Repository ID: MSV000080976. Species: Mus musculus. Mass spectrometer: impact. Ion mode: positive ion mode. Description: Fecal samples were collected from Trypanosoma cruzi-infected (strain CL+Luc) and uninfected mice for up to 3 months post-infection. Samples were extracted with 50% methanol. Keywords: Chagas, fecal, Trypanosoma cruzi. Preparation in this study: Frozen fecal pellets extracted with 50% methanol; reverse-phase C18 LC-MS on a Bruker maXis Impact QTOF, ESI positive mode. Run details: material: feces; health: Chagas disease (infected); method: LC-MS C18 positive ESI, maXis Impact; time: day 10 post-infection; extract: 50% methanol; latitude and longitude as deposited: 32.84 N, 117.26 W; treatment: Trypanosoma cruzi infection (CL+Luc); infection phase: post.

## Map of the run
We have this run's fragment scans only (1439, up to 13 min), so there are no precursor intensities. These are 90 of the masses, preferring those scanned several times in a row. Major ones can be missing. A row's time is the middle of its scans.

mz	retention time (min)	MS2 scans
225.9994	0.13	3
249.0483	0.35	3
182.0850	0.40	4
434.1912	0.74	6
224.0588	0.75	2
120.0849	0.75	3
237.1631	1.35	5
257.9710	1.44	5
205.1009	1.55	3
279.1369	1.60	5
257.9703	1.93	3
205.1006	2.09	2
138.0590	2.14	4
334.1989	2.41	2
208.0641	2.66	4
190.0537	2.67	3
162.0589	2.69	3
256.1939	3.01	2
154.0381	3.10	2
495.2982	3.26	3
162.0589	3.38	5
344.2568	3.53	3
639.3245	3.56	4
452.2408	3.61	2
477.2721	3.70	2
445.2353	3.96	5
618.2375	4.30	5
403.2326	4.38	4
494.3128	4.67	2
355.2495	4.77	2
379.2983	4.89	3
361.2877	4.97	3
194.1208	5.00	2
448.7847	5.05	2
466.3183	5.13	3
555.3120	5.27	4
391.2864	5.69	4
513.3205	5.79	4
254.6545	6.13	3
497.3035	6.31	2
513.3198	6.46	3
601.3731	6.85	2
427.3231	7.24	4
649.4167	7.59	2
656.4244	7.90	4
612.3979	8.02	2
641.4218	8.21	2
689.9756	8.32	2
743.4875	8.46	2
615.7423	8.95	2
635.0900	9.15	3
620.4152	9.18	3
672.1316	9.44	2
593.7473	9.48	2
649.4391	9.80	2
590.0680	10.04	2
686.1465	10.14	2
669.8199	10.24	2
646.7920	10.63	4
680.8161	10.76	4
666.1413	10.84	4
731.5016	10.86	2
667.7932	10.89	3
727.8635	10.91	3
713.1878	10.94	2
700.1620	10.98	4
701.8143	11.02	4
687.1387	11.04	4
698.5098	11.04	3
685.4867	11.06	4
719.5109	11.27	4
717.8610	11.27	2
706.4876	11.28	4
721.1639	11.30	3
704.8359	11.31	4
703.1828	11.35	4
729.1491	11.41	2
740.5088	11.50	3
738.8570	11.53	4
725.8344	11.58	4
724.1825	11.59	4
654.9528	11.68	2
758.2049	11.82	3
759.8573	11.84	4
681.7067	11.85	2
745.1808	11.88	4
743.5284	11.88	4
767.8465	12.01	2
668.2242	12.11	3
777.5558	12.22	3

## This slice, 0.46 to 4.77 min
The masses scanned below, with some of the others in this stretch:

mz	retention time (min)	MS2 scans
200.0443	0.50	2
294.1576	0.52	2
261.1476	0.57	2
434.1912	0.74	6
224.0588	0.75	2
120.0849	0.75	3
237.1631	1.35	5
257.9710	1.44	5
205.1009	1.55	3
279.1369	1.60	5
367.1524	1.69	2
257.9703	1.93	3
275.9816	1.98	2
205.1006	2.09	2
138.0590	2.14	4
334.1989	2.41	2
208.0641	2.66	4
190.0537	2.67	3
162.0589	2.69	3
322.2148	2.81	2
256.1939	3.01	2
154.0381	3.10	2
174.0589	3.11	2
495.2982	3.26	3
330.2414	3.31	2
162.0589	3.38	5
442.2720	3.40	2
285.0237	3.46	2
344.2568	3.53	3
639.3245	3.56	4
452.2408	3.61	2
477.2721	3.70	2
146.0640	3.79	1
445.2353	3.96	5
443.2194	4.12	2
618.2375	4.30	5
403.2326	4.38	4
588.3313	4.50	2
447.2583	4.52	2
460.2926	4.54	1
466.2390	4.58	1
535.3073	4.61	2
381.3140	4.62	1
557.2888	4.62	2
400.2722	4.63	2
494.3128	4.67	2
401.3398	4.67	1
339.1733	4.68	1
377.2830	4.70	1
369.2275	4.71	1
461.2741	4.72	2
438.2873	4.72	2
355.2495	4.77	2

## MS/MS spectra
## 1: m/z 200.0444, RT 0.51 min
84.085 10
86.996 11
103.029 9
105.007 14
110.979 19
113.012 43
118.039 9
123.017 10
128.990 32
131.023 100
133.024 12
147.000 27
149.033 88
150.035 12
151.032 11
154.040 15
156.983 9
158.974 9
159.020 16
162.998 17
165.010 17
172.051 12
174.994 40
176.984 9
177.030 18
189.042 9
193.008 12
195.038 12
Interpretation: Losses from the precursor: CO to 172.051, CH2O2 to 154.040. No confident formula. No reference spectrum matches.

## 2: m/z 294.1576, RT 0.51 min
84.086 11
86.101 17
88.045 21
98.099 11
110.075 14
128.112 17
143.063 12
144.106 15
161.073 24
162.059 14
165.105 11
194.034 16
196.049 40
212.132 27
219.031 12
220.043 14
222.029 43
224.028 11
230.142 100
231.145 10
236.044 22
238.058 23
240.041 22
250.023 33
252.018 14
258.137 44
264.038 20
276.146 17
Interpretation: Reads as calcium adduct ion (CaC9H26N4O4+).

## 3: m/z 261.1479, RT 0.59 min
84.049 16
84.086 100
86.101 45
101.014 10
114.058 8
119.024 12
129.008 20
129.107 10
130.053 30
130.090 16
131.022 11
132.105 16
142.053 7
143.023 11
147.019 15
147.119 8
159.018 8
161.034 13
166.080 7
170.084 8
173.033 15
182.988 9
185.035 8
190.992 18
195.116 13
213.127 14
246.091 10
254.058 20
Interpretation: Best ion formula, uncertain: C11H21N2O5+. This scan alone may not settle the call. Some main peaks are unassigned, so the spectrum may be mixed.

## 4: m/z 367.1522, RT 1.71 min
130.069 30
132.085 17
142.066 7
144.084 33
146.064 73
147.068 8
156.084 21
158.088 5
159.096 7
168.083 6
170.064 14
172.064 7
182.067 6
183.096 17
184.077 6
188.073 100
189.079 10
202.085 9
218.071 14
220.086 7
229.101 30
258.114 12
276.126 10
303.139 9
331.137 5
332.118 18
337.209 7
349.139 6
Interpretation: Best ion formula, uncertain: C17H23N2O7+. This spectrum alone may not be enough to confirm it.

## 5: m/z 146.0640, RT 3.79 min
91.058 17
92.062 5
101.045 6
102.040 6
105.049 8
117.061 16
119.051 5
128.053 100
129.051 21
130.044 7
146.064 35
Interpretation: Likely formula C6H11NOS ([M+H]+, ion C6H12NOS+). This scan alone may not settle the call.
Peak assignments: 91.058 C4H11S+ (loss of C2HNO) | 128.053 C6H10NS+ (loss of H2O) | 146.064 C6H12NOS+ precursor

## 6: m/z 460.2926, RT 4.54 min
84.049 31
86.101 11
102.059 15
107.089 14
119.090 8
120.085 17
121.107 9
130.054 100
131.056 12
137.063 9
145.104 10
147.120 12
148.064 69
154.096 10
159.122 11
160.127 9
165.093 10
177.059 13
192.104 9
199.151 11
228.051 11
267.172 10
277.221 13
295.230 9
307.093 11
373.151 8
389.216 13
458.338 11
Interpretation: Best ion formula, uncertain: C23H42NO8+. This spectrum alone may not be enough to confirm it. Some main peaks are unassigned, so the spectrum may be mixed.

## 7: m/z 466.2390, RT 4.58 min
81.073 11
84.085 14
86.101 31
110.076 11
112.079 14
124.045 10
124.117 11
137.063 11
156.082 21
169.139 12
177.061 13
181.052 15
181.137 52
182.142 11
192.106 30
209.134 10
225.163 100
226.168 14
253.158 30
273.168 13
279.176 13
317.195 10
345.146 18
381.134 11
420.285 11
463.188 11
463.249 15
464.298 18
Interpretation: Likely formula C23H35N3O5S ([M+H]+, ion C23H36N3O5S+). This scan alone may not settle the call.
Peak assignments: 124.045 C3H10NO2S+ | 137.063 C5H13O2S+ | 156.082 C11H10N+ | 181.052 C9H9O4+ | 192.106 C8H18NO2S+ | 225.163 C17H21+ | 273.168 C18H25S+ (loss of C5H11N3O5) | 317.195 C20H29OS+ (loss of C3H7N3O4) | 345.146 C18H21N2O5+

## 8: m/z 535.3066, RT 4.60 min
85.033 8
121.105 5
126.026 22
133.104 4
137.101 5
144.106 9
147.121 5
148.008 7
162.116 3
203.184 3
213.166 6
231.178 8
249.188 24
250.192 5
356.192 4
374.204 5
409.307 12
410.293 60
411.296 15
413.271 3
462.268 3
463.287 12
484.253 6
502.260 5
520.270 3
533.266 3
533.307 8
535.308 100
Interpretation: Best ion formula, uncertain: C25H47N2O8S+.
Structure candidates for C25H46N2O8S [M+H]+, most likely first: C[N+](C)(C)CC(CC(=O)[O-])OC(=O)CCCCCCCC=CCCCCCC(=O)NCCS(=O)(=O)O (in silico), p=0.22 | not listed, p=0.78
Peak assignments: 147.121 C8H19S+ | 148.008 C4H6NO3S+ | 203.184 C12H27S+ | 213.166 C16H21+ | 356.192 C18H30NO4S+ (loss of C7H17NO4) | 374.204 C18H32NO5S+ (loss of C7H15NO3) | 409.307 C23H41N2O4+ (loss of C2H6O4S) | 535.308 C25H47N2O8S+ precursor

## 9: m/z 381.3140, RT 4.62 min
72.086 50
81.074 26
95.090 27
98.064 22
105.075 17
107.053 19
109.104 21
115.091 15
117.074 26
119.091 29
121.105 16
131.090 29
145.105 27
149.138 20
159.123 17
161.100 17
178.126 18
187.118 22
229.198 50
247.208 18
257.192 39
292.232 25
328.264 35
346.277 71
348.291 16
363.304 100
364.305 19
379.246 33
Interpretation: Best ion formula, uncertain: C22H41N2O3+. This scan alone may not settle the call. Some main peaks are unassigned, so the spectrum may be mixed.

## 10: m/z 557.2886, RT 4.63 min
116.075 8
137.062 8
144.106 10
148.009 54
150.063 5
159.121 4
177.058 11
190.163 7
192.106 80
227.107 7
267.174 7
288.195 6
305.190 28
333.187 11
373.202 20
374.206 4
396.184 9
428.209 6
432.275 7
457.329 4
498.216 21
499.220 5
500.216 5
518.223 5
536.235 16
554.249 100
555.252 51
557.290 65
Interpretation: Best ion formula, uncertain: C25H46N2NaO8S+. Another ion of the same compound would help confirm this.
Peak assignments: 137.062 C5H13O2S+ | 148.009 C4H6NO3S+ | 177.058 C7H13O3S+ | 190.163 C10H24NS+ | 192.106 C8H18NO2S+ | 288.195 C16H27NNaO2+ | 396.184 C18H31NNaO5S+ (loss of C7H15NO3) | 498.216 C22H37NNaO8S+ (loss of C3H9N) | 557.290 C25H46N2NaO8S+ precursor

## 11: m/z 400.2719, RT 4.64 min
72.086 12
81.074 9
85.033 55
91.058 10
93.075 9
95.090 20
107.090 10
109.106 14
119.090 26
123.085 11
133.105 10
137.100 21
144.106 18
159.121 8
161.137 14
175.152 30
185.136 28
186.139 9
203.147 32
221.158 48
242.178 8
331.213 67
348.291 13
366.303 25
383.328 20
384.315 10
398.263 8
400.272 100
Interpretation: The ion is C21H38NO6+. Some main peaks are unassigned, so the spectrum may be mixed.

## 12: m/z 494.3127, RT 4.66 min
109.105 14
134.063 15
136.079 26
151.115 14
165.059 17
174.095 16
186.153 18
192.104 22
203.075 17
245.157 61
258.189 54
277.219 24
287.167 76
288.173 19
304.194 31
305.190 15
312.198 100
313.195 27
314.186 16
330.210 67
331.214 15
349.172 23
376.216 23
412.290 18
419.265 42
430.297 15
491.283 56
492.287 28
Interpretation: Best ion formula, uncertain: C27H44NO7+. This spectrum alone may not be enough to confirm it.

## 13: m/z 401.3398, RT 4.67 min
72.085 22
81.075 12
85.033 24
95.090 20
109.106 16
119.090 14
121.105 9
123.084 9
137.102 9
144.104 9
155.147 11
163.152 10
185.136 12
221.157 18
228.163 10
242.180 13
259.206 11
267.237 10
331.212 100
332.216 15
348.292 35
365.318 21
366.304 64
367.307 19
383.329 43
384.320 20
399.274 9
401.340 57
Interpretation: Best ion formula, uncertain: C22H45N2O4+. This scan alone may not settle the call. Some main peaks are unassigned, so the spectrum may be mixed.

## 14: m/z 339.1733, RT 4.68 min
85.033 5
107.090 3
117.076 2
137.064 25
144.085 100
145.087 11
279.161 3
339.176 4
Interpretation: Best ion formula, uncertain: C20H23N2O3+. This scan alone may not settle the call. Some main peaks are unassigned, so the spectrum may be mixed.

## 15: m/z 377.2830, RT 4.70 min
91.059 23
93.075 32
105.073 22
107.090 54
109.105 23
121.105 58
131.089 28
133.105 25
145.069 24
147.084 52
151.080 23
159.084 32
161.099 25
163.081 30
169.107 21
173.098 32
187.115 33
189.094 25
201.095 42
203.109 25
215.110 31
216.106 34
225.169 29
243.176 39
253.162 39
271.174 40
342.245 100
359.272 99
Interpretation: Best ion formula, uncertain: C22H37N2O3+. This scan alone may not settle the call. Some main peaks are unassigned, so the spectrum may be mixed.

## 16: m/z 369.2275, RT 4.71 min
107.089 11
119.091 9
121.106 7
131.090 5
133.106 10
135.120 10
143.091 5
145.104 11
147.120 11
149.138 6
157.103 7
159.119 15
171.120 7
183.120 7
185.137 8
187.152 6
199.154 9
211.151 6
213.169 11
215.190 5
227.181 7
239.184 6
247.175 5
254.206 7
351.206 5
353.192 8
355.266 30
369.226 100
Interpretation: Best ion formula, uncertain: C18H34NaO6+. Another ion of the same compound would help confirm this.

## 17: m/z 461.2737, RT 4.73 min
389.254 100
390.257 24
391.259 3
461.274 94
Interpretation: Likely formula C21H42O9 ([M+Na]+, ion C21H42NaO9+).
Structure candidates for C21H42O9 [M+Na]+, most likely first: CC(O)COC(C)COC(C)COC(C)COC(C)COC(C)COCCC(=O)O, p=0.24 | CC(O)COC(C)COC(C)COC(C)COC(C)COC(C)COC(C)C(=O)O (in silico), p=0.11 | not listed, p=0.65

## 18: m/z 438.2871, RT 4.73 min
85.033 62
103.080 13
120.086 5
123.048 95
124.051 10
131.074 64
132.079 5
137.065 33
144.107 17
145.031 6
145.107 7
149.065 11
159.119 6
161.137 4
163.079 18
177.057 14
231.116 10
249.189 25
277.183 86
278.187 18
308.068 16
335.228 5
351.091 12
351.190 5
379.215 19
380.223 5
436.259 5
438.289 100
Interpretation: Best ion formula, uncertain: C24H40NO6+. This scan alone may not settle the call. Some main peaks are unassigned, so the spectrum may be mixed.

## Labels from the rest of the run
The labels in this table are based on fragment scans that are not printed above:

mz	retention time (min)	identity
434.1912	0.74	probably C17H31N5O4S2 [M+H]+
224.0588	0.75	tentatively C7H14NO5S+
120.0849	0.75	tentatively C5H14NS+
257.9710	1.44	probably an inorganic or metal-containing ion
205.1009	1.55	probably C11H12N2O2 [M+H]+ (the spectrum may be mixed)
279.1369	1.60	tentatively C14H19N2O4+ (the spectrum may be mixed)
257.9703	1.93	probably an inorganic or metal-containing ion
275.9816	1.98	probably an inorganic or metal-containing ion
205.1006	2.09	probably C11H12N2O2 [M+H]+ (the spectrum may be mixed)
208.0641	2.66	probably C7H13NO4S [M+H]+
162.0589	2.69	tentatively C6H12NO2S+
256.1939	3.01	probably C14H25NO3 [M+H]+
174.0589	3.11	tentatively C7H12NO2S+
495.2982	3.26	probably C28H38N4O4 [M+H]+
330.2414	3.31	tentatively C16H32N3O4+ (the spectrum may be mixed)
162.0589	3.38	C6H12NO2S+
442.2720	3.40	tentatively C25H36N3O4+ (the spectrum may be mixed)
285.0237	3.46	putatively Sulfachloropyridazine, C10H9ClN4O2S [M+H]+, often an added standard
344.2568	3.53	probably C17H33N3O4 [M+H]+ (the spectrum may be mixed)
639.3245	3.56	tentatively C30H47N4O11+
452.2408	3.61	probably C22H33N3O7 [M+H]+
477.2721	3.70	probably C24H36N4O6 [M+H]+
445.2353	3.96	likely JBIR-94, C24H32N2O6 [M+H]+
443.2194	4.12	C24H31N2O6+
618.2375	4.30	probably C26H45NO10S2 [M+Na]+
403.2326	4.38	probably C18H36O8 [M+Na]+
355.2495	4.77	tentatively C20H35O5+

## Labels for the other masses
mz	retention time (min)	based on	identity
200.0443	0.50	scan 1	unknown
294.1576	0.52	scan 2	probably a calcium adduct ion
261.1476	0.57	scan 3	tentatively C11H21N2O5+ (the spectrum may be mixed)
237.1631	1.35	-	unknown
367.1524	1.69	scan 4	tentatively C17H23N2O7+
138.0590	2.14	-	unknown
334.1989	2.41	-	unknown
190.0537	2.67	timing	probably [M+H-H2O]+ of the molecule that gives 208.0641 (C7H13NO4S)
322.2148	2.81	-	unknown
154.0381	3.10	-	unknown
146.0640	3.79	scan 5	probably C6H11NOS [M+H]+
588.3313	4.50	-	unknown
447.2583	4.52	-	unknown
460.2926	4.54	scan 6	tentatively C23H42NO8+ (the spectrum may be mixed)
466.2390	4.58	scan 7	probably C23H35N3O5S [M+H]+
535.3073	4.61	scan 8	tentatively C25H47N2O8S+
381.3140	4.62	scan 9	tentatively C22H41N2O3+ (the spectrum may be mixed)
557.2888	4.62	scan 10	tentatively C25H46N2NaO8S+
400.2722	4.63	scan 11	probably C21H38NO6+ (the spectrum may be mixed)
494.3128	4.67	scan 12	tentatively C27H44NO7+
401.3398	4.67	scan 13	tentatively C22H45N2O4+ (the spectrum may be mixed)
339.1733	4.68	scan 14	tentatively C20H23N2O3+ (the spectrum may be mixed)
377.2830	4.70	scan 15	tentatively C22H37N2O3+ (the spectrum may be mixed)
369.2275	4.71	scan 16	tentatively C18H34NaO6+
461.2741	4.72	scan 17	probably C21H42O9 [M+Na]+
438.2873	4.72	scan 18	tentatively C24H40NO6+ (the spectrum may be mixed)

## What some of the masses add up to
- At 2.66 min, 2 masses probably come from one molecule, C7H13NO4S: 208.0641 [M+H]+ and 190.0537 [M+H-H2O]+.